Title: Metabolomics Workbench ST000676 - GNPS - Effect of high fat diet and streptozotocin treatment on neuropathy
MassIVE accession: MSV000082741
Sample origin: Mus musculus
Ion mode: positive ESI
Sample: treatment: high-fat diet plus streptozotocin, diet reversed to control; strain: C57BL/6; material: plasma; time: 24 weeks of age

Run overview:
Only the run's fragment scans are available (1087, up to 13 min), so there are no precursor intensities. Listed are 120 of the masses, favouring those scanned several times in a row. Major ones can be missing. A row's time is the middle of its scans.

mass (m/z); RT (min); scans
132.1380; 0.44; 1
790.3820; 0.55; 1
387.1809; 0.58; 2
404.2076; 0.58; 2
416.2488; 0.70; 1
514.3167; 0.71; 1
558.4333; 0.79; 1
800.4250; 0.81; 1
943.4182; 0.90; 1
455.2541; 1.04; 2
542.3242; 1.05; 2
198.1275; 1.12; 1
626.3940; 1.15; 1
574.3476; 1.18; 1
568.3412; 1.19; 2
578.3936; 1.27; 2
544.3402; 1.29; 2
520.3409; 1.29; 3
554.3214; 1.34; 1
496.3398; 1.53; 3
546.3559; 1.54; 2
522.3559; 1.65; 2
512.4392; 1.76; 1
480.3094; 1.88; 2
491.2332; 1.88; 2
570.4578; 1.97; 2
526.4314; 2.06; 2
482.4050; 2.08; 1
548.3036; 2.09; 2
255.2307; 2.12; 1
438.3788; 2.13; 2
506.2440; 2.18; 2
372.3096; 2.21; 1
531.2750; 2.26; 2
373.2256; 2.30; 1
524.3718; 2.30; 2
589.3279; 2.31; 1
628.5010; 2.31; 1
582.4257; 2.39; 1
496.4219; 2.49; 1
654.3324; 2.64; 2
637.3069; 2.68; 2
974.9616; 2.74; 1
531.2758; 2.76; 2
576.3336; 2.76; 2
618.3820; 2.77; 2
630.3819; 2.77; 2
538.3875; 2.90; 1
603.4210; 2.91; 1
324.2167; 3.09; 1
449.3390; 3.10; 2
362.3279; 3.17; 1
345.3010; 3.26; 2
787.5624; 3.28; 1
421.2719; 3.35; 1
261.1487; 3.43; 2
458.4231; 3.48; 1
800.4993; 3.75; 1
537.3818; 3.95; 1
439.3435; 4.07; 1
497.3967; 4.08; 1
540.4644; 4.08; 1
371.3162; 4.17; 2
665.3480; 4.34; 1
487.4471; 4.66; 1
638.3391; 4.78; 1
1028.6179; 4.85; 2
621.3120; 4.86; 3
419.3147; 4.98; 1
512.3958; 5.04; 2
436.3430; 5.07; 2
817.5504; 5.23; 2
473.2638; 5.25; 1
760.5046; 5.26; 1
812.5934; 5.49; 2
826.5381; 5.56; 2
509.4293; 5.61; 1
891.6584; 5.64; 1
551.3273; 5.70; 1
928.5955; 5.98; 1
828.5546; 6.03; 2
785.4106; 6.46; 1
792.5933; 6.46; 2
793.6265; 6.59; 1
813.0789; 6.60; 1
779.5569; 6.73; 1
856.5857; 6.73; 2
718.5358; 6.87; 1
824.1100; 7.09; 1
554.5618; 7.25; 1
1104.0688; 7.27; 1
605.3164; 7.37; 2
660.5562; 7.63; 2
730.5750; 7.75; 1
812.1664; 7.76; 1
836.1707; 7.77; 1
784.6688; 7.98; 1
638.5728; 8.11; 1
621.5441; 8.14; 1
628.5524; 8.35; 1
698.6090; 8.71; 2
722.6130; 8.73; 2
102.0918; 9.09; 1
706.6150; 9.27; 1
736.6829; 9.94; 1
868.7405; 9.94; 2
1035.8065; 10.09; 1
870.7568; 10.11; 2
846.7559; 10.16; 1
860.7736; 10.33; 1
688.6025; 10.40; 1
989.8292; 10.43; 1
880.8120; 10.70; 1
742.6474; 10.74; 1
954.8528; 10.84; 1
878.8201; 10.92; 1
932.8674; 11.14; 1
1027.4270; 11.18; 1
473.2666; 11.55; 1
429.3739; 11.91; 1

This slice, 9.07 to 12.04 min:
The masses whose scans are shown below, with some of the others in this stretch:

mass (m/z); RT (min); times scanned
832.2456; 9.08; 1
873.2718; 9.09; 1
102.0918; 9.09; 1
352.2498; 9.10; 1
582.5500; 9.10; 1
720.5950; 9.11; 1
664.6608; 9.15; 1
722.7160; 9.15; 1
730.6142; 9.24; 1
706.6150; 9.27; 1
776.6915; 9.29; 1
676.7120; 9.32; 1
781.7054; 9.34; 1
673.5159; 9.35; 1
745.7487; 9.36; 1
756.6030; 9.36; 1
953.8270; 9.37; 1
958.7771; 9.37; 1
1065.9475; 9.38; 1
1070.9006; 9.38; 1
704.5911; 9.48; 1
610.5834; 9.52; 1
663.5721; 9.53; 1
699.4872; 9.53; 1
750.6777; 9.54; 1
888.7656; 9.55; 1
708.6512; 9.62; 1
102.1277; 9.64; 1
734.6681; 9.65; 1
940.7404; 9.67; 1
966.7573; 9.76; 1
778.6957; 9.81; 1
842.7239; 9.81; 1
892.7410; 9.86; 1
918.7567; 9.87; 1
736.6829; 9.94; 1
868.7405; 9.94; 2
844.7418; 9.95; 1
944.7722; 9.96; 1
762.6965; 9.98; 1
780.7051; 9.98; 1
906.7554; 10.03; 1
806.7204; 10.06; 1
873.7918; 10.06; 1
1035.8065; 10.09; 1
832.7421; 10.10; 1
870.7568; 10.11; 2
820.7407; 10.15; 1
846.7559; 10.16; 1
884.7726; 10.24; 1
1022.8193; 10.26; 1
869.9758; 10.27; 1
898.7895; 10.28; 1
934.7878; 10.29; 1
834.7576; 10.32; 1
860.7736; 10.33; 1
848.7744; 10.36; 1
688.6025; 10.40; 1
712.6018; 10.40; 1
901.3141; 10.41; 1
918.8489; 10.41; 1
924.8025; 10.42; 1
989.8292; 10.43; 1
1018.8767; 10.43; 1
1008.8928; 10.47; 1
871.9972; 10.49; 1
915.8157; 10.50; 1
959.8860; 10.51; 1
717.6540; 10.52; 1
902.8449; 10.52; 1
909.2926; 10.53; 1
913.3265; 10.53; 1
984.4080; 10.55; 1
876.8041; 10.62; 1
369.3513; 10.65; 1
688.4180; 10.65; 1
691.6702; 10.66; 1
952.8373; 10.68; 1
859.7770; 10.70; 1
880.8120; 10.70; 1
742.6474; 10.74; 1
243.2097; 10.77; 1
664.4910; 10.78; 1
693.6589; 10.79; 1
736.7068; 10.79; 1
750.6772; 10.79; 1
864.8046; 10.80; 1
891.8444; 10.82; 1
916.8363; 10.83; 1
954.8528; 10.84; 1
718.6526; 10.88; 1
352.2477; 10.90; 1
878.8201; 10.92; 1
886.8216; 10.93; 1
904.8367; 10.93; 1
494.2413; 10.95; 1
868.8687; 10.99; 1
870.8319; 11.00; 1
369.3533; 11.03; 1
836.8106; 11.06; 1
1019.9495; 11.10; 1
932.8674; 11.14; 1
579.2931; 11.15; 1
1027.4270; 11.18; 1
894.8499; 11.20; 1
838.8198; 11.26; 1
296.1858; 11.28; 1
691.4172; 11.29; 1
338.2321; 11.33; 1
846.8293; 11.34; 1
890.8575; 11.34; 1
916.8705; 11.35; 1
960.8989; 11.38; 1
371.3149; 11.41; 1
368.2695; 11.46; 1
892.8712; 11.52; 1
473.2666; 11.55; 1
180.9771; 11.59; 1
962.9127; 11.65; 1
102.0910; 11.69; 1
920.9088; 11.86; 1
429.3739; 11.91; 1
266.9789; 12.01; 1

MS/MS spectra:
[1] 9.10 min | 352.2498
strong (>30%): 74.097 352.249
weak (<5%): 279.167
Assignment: The ion is C20H34NO4+. A better scan would help confirm this.
Assigned peaks: 74.097 C4H12N+; 352.249 C20H34NO4+ precursor

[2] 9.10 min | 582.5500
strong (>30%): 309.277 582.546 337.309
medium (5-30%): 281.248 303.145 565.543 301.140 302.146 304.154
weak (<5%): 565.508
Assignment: Likely formula C36H68O4 ([M+NH4]+, ion C36H72NO4+).
Assigned peaks: 281.248 C18H33O2+; 309.277 C20H37O2+; 337.309 C22H41O2+; 582.546 C36H72NO4+ precursor

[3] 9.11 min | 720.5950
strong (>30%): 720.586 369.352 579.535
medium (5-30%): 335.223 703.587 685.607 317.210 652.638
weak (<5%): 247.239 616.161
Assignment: [M+NH4]+ of C47H74O4; best candidate, uncertain: CCCCCC(O)C=CC1C(=O)C=CC1CC=CCCCC(=O)OC1CCC2(C)C(=CCC3C2CCC2(C)C(C(C)CCCC(C)C)CCC32)C1. Class: Steroids and steroid derivatives.
Chance of each structure for C47H74O4 [M+NH4]+: CCCCCC(O)C=CC1C(=O)C=CC1CC=CCCCC(=O)OC1CCC2(C)C(=CCC3C2CCC2(C)C(C(C)CCCC(C)C)CCC32)C1 (0.58); other (0.42)
Assigned peaks: 317.210 C20H29O3+; 335.223 C20H31O4+; 369.352 C27H45+; 579.535 C37H71O4+; 720.586 C47H78NO4+ precursor

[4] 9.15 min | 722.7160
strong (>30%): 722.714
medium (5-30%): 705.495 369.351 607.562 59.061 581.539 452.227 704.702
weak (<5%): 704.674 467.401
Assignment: Losses from the precursor: H2O to 704.702. By mass alone: 59.061 C2H7N2+. No formula scored well. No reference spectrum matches.

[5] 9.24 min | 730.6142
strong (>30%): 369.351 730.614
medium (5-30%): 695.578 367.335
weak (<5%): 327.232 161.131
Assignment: Probably CE 22:6;O, C49H76O3, as [M+NH4]+.
Assigned peaks: 327.232 C22H31O2+; 367.335 C27H43+; 369.351 C27H45+; 695.578 C49H75O2+ loss of H2O + NH3; 730.614 C49H80NO3+ precursor

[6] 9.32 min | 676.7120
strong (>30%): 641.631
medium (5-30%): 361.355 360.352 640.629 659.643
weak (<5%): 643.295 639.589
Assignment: Likely inorganic or metal-containing ion.

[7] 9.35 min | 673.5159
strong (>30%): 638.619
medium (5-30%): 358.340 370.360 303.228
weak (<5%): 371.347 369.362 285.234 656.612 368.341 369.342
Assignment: Likely inorganic or metal-containing ion.

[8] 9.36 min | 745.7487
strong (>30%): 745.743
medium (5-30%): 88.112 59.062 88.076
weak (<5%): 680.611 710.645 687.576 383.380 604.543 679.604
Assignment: By mass alone: 88.112 C5H14N+, 88.076 C4H10NO+. No formula scored well. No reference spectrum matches.

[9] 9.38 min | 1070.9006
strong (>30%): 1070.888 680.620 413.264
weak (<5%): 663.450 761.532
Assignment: Ion formula probably C66H120NO9+. This ion alone may not settle the call.
Assigned peaks: 413.264 C26H37O4+; 680.620 C42H82NO5+; 1070.888 C66H120NO9+ precursor

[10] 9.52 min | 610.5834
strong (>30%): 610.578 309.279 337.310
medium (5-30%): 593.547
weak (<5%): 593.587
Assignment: Ion formula probably C38H76NO4+.
Assigned peaks: 309.279 C20H37O2+; 337.310 C22H41O2+; 593.547 C38H73O4+ loss of NH3; 610.578 C38H76NO4+ precursor

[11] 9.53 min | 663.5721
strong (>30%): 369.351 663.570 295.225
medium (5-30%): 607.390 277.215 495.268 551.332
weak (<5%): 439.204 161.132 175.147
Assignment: Likely formula C45H74O3 ([M+H]+, ion C45H75O3+). Class: Steroids and steroid derivatives.
Chance of each structure for C45H74O3 [M+H]+: CCCCCc1oc(CCCCCCC(=O)OC2CCC3(C)C(=CCC4C3CCC3(C)C(C(C)CCCC(C)C)CCC43)C2)c(C)c1C (0.14); other (0.86)
Assigned peaks: 277.215 C18H29O2+; 295.225 C18H31O3+; 369.351 C27H45+; 663.570 C45H75O3+ precursor

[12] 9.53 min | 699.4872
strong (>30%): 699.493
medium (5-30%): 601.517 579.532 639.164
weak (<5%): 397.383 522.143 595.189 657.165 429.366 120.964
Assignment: Likely formula C37H73O8P ([M+Na]+, ion C37H73NaO8P+). Class: Glycerophospholipids.
Assigned peaks: 579.532 C35H72NaO4+; 601.517 C37H70NaO4+ loss of H3PO4; 699.493 C37H73NaO8P+ precursor

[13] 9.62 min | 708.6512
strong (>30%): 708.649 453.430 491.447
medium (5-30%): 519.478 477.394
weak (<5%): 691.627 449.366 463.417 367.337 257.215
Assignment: Ion formula probably C44H86NO5+.
Assigned peaks: 367.337 C27H43+; 453.430 C29H57O3+; 463.417 C30H55O3+; 491.447 C32H59O3+; 519.478 C34H63O3+; 691.627 C44H83O5+ loss of NH3; 708.649 C44H86NO5+ precursor

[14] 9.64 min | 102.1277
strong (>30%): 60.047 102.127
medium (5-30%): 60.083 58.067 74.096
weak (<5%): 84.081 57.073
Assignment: Ion formula probably C6H16N+. Some main peaks are unassigned, so the spectrum may be mixed.

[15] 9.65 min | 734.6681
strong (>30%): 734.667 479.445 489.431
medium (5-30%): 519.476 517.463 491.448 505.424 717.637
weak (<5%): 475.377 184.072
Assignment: Ion formula probably C46H88NO5+.
Assigned peaks: 479.445 C31H59O3+; 489.431 C32H57O3+; 491.448 C32H59O3+; 505.424 C32H57O4+; 517.463 C34H61O3+; 519.476 C34H63O3+; 717.637 C46H85O5+ loss of NH3; 734.667 C46H88NO5+ precursor

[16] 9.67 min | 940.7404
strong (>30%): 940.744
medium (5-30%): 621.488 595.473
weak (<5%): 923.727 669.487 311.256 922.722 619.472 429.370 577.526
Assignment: The ion is C61H98NO6+. Class: Glycerolipids.
Assigned peaks: 311.256 C19H35O3+; 429.370 C29H49O2+; 595.473 C39H63O4+; 619.472 C41H63O4+; 621.488 C41H65O4+; 669.487 C45H65O4+; 922.722 C61H96NO5+ loss of H2O; 940.744 C61H98NO6+ precursor

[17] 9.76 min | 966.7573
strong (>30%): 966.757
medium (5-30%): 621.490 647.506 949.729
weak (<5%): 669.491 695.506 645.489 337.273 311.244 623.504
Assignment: The ion is C63H100NO6+. Class: Glycerolipids.
Assigned peaks: 337.273 C21H37O3+; 623.504 C41H67O4+; 645.489 C43H65O4+; 647.506 C43H67O4+; 669.491 C45H65O4+; 695.506 C47H67O4+; 949.729 C63H97O6+ loss of NH3; 966.757 C63H100NO6+ precursor

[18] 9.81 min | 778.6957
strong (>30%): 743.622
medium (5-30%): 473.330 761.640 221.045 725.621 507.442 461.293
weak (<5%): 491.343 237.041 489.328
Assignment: The ion is C48H92NO6+. A better scan would help confirm this.

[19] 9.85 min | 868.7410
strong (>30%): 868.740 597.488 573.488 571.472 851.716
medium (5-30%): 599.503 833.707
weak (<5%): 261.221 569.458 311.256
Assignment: Level 3: TG 52:6 | C55H94O6 | [M+NH4]+. Sum composition; the individual chains are not resolved.
Assigned peaks: 261.221 C18H29O+; 311.256 C19H35O3+; 569.458 C37H61O4+; 571.472 C37H63O4+; 573.488 C37H65O4+; 597.488 C39H65O4+; 599.503 C39H67O4+; 833.707 C55H93O5+ loss of H2O + NH3; 851.716 C55H95O6+ loss of NH3; 868.740 C55H98NO6+ precursor

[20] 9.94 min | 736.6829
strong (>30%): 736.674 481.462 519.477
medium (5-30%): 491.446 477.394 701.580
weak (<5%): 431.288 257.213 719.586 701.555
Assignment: Ion formula probably C46H90NO5+.
Assigned peaks: 481.462 C31H61O3+; 491.446 C32H59O3+; 519.477 C34H63O3+; 736.674 C46H90NO5+ precursor

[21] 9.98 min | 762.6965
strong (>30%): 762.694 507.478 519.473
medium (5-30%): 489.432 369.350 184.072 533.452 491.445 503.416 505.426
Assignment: Ion formula probably C48H92NO5+.
Assigned peaks: 369.350 C27H45+; 489.432 C32H57O3+; 491.445 C32H59O3+; 505.426 C32H57O4+; 507.478 C33H63O3+; 519.473 C34H63O3+; 533.452 C34H61O4+; 762.694 C48H92NO5+ precursor

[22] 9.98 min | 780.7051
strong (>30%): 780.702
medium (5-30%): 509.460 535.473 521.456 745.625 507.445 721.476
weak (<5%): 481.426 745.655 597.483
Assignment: The ion is C48H94NO6+. A better scan would help confirm this.

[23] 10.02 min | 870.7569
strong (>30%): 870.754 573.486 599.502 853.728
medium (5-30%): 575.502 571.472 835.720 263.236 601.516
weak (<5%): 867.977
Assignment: Level 3: TG 52:5 | C55H96O6 | [M+NH4]+. Only the total of carbons and double bonds is known.
Assigned peaks: 263.236 C18H31O+; 571.472 C37H63O4+; 573.486 C37H65O4+; 575.502 C37H67O4+; 599.502 C39H67O4+; 601.516 C39H69O4+; 835.720 C55H95O5+ loss of H2O + NH3; 853.728 C55H97O6+ loss of NH3; 870.754 C55H100NO6+ precursor

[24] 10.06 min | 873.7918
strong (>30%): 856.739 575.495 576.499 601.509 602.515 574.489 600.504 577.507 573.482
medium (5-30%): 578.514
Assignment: Ion formula probably C56H105O6+. This ion alone may not settle the call.

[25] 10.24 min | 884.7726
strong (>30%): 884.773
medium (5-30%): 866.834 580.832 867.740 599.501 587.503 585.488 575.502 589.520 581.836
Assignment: [M+NH4]+ of TG 53:5, C56H98O6 (rule-based lipid annotation).
Assigned peaks: 575.502 C37H67O4+; 585.488 C38H65O4+; 587.503 C38H67O4+; 589.520 C38H69O4+; 599.501 C39H67O4+; 867.740 C56H99O6+ loss of NH3; 884.773 C56H102NO6+ precursor

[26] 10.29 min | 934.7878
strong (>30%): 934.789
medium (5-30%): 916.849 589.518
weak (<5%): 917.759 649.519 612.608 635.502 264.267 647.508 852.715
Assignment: Lipid: TG 57:8 (C60H100O6, [M+NH4]+). Sum composition; the individual chains are not resolved.
Assigned peaks: 264.267 C18H34N+; 589.518 C38H69O4+; 612.608 C42H78NO+; 635.502 C42H67O4+; 649.519 C43H69O4+; 852.715 C58H94NO3+; 917.759 C60H101O6+ loss of NH3; 934.789 C60H104NO6+ precursor

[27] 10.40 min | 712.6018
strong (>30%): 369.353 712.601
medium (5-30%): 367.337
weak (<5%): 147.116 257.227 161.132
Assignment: Tentatively the lipid CE 22:7 (C49H74O2, [M+NH4]+).
Assigned peaks: 367.337 C27H43+; 369.353 C27H45+; 712.601 C49H78NO2+ precursor

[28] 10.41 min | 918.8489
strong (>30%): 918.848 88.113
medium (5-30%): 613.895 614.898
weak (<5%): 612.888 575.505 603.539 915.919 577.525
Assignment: Ion formula probably C58H112NO6+.

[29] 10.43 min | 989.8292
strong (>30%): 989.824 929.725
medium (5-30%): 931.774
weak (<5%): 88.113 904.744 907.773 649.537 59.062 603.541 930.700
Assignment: The ion is C63H109N2O6+. This ion alone may not settle the call.

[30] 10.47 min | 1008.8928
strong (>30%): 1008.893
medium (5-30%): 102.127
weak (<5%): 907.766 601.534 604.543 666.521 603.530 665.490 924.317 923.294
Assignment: Ion formula probably C65H118NO6+. A better scan would help confirm this.
Assigned peaks: 601.534 C36H73O6+; 603.530 C39H71O4+; 604.543 C42H70NO+; 907.766 C59H103O6+; 1008.893 C65H118NO6+ precursor

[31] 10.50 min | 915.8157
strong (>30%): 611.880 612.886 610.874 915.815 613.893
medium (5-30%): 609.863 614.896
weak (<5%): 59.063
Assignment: Ion formula probably C57H107N2O6+. This ion alone may not settle the call. Some main peaks are unassigned, so the spectrum may be mixed.

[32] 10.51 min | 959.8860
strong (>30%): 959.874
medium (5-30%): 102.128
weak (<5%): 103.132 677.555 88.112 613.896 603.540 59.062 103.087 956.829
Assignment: Ion formula probably C61H116NO6+. What was isolated is the M+1 isotope of that ion.

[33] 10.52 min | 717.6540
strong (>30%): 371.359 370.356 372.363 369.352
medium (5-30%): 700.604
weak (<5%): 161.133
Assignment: Candidate ion formulas, none certain: C45H85N2O4+ 0.20. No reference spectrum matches.

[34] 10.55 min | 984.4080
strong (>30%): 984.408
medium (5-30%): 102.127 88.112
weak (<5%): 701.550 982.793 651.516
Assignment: By mass alone: 102.127 C6H16N+, 88.112 C5H14N+. No formula scored well. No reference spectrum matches.

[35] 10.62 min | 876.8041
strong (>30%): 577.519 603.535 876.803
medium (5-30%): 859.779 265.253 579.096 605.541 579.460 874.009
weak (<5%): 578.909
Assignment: Level 3: TG 52:2 | C55H102O6 | [M+NH4]+.
Assigned peaks: 265.253 C18H33O+; 577.519 C37H69O4+; 579.460 C35H63O6+; 603.535 C39H71O4+; 859.779 C55H103O6+ loss of NH3; 876.803 C55H106NO6+ precursor

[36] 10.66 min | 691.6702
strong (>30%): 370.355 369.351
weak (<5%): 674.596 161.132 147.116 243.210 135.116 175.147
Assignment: Candidate ion formulas, none certain: C44H87N2O3+ 0.10. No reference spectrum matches.

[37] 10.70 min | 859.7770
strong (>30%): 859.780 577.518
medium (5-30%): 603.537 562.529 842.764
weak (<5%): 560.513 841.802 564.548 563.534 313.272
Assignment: Comes out with scan 35, and together they fit one molecule, C55H102O6, as [M+NH4]+ there and [M+H]+ here. The ion is then C55H103O6+.
Assigned peaks: 313.272 C19H37O3+; 577.518 C37H69O4+; 603.537 C39H71O4+; 859.780 C55H103O6+ precursor

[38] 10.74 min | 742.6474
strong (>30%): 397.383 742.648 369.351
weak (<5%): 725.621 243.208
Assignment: [M+NH4]+ of C51H80O2; probably SE 29:1/22:6, CCC=CCC=CCC=CCC=CCC=CCC=CCCC(=O)OC1CCC2(C)C(=CCC3C2CCC2(C)C(C(C)CCC(CC)C(C)C)CCC32)C1 or a near isomer. Class: Steroids and steroid derivatives.
Assigned peaks: 369.351 C27H45+; 397.383 C29H49+; 742.648 C51H84NO2+ precursor

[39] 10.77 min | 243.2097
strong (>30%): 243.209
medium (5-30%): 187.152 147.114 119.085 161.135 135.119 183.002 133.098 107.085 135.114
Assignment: Ion formula probably C18H27+. A better scan would help confirm this.

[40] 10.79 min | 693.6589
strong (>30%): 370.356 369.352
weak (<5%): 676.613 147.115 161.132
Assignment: Tentatively the lipid CE 21:1 (C48H84O2, [M+H]+).
Assigned peaks: 369.352 C27H45+

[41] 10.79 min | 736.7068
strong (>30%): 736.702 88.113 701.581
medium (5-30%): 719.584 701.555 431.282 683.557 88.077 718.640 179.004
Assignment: By mass alone: 88.113 C5H14N+, 88.077 C4H10NO+. No formula scored well. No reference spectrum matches.

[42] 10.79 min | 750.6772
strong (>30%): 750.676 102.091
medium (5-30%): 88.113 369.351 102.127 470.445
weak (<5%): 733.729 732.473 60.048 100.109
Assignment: By mass alone: 102.127 C6H16N+, 88.113 C5H14N+. Candidate ion formulas, none certain: C50H88NO3+ 0.60. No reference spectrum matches.

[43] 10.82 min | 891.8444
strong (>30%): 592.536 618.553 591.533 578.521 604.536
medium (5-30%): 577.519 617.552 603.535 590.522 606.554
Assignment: Ion formula probably C57H111O6+. This ion alone may not settle the call.

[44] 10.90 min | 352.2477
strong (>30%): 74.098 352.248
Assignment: The ion is C20H34NO4+. A better scan would help confirm this.
Assigned peaks: 74.098 C4H12N+; 352.248 C20H34NO4+ precursor

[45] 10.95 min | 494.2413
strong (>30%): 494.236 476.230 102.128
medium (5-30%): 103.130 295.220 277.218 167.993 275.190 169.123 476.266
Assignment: Ion formula probably C26H40NO4S2+.
Assigned peaks: 102.128 C6H16N+; 167.993 C7H6NS2+; 169.123 C10H17O2+; 476.230 C26H38NO3S2+ loss of H2O; 494.236 C26H40NO4S2+ precursor

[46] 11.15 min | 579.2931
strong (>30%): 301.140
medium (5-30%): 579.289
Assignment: The ion is C32H44NaO8+. A better scan would help confirm this.

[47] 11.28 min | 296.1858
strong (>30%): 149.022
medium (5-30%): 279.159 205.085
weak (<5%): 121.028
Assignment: [M+NH4]+ of C16H22O4; probably Dibutyl phthalate, CCCCOC(=O)c1ccccc1C(=O)OCCCC or a near isomer. Class: Benzene and substituted derivatives.
Chance of each structure for C16H22O4 [M+NH4]+: Dibutyl phthalate, CCCCOC(=O)c1ccccc1C(=O)OCCCC (0.45); Diisobutyl phthalate, CC(C)COC(=O)c1ccccc1C(=O)OCC(C)C (0.03); other (0.52)
Assigned peaks: 149.022 C8H5O3+; 279.159 C16H23O4+ loss of NH3

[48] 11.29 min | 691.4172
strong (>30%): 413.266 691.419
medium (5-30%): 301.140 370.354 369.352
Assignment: Ion formula probably C40H60NaO8+.
Assigned peaks: 369.352 C27H45+; 691.419 C40H60NaO8+ precursor

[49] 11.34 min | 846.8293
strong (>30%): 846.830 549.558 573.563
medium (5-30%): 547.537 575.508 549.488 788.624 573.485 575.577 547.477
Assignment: Ion formula probably C55H108NO4+. This ion alone may not settle the call.
Assigned peaks: 549.488 C35H65O4+; 549.558 C37H73O2+; 573.563 C39H73O2+; 575.577 C39H75O2+; 846.830 C55H108NO4+ precursor

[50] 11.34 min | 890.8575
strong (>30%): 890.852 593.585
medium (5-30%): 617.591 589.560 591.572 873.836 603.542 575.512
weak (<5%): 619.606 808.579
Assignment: Ion formula probably C57H112NO5+.
Assigned peaks: 591.572 C39H75O3+; 593.585 C39H77O3+; 890.852 C57H112NO5+ precursor

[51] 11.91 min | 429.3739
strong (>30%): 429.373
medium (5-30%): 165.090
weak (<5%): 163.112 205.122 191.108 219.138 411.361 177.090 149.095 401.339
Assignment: The ion is C29H49O2+. Class: Prenol lipids.
Assigned peaks: 149.095 C10H13O+; 163.112 C11H15O+; 165.090 C10H13O2+; 177.090 C11H13O2+; 191.108 C12H15O2+; 205.122 C13H17O2+; 219.138 C14H19O2+; 401.339 C27H45O2+ loss of C2H4; 411.361 C29H47O+ loss of H2O; 429.373 C29H49O2+ precursor

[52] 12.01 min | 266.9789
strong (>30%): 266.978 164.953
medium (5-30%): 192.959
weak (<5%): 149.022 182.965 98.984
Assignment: Likely inorganic or metal-containing ion.

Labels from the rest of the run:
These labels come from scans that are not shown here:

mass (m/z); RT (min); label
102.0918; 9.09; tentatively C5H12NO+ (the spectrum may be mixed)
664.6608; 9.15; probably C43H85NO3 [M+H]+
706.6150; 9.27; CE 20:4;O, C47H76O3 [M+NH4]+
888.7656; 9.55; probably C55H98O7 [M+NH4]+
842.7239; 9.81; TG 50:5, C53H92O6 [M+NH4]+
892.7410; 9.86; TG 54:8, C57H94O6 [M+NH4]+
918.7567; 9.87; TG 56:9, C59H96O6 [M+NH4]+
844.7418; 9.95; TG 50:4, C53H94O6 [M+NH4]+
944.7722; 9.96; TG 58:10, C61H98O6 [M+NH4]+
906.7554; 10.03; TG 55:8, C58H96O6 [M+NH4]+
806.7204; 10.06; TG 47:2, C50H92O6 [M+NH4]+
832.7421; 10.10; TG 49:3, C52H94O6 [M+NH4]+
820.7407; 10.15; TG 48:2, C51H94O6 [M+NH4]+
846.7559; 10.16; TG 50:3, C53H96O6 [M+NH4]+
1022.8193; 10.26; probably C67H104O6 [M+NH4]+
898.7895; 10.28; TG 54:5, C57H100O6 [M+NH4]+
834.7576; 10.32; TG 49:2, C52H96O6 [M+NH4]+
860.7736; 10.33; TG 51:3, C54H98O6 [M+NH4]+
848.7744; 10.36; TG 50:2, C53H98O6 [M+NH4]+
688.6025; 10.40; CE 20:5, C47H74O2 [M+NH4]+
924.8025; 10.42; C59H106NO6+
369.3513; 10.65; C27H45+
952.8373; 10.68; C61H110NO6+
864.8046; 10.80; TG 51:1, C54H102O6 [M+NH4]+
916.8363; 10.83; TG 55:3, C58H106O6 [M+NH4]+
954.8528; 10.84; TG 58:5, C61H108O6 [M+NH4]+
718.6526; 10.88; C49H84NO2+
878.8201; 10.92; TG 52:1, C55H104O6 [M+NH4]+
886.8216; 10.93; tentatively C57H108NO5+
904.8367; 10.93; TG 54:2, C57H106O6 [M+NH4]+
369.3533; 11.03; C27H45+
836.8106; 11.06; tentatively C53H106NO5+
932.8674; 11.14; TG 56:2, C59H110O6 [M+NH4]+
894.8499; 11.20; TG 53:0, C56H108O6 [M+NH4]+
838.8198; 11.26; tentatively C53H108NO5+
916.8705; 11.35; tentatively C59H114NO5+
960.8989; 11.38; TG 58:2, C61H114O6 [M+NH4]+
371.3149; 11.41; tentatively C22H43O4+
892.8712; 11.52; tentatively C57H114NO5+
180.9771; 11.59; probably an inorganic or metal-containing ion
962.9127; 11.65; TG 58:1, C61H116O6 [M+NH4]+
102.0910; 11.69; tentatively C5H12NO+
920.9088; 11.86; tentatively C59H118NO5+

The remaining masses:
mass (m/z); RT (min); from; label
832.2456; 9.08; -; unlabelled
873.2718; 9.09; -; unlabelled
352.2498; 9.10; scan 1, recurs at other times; probably C20H34NO4+ (perhaps background, or a peak's tail)
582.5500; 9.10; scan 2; probably C36H68O4 [M+NH4]+
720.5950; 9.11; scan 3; tentatively CCCCCC(O)C=CC1C(=O)C=CC1CC=CCCCC(=O)OC1CCC2(C)C(=CCC3C2CCC2(C)C(C(C)CCCC(C)C)CCC32)C1, C47H74O4 [M+NH4]+
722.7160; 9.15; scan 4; unlabelled
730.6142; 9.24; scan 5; likely CE 22:6;O, C49H76O3 [M+NH4]+
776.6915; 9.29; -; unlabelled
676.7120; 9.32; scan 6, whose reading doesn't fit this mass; unlabelled
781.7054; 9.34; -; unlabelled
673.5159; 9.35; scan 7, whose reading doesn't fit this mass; unlabelled
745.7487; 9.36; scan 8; unlabelled
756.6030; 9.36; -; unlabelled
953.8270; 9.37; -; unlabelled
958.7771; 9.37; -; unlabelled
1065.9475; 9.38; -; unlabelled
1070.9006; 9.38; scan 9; tentatively C66H120NO9+
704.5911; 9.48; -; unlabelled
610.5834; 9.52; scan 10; tentatively C38H76NO4+
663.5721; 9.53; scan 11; probably C45H74O3 [M+H]+
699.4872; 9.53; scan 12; probably C37H73O8P [M+Na]+
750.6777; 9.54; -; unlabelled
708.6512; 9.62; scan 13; tentatively C44H86NO5+
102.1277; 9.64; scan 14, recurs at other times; tentatively C6H16N+ (the spectrum may be mixed) (perhaps background, or a peak's tail)
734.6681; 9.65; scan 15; tentatively C46H88NO5+
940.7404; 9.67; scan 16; C61H98NO6+
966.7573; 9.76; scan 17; C63H100NO6+
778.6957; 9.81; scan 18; probably C48H92NO6+
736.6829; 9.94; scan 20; tentatively C46H90NO5+
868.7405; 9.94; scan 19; TG 52:6, C55H94O6 [M+NH4]+
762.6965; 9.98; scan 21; tentatively C48H92NO5+
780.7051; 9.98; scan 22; probably C48H94NO6+
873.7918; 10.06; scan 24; tentatively C56H105O6+
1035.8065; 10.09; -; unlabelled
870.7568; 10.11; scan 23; TG 52:5, C55H96O6 [M+NH4]+
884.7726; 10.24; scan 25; TG 53:5, C56H98O6 [M+NH4]+
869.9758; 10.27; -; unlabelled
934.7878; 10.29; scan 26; TG 57:8, C60H100O6 [M+NH4]+
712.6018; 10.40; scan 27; tentatively CE 22:7, C49H74O2 [M+NH4]+
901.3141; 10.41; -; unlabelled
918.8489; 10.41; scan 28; tentatively C58H112NO6+
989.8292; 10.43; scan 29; probably C63H109N2O6+
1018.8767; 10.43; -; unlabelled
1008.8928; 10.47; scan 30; tentatively C65H118NO6+
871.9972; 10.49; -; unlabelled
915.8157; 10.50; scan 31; tentatively C57H107N2O6+ (the spectrum may be mixed)
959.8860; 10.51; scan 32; perhaps an isotope peak of C61H116NO6+
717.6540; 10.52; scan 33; unlabelled
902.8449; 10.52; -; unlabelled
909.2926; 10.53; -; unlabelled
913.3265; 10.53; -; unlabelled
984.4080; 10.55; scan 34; unlabelled
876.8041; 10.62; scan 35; TG 52:2, C55H102O6 [M+NH4]+
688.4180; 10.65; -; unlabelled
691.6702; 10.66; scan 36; unlabelled
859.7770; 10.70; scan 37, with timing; probably [M+H]+ of the molecule that gives 876.8041 (TG 52:2)
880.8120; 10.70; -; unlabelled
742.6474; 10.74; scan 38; likely SE 29:1/22:6 or an isomer, C51H80O2 [M+NH4]+
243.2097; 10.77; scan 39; tentatively C18H27+
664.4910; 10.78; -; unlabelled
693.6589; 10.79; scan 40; tentatively CE 21:1, C48H84O2 [M+H]+
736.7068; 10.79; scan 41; unlabelled
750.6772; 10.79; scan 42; unlabelled
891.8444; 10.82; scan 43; tentatively C57H111O6+
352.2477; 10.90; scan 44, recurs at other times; probably C20H34NO4+ (perhaps background, or a peak's tail)
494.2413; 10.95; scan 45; tentatively C26H40NO4S2+
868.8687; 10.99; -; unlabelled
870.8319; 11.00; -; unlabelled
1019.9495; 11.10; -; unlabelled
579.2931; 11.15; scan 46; probably C32H44NaO8+
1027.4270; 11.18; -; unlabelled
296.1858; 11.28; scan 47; likely Dibutyl phthalate or an isomer, C16H22O4 [M+NH4]+, usually a lab contaminant
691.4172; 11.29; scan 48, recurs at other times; tentatively C40H60NaO8+ (perhaps background, or a peak's tail)
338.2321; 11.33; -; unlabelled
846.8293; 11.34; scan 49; tentatively C55H108NO4+
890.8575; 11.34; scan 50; tentatively C57H112NO5+
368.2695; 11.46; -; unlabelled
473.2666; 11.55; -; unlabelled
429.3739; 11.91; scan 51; C29H49O2+
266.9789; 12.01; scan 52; probably an inorganic or metal-containing ion

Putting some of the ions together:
- At 10.62 min, 2 masses probably come from one molecule, TG 52:2 (C55H102O6): 876.8041 [M+NH4]+ and 859.7770 [M+H]+.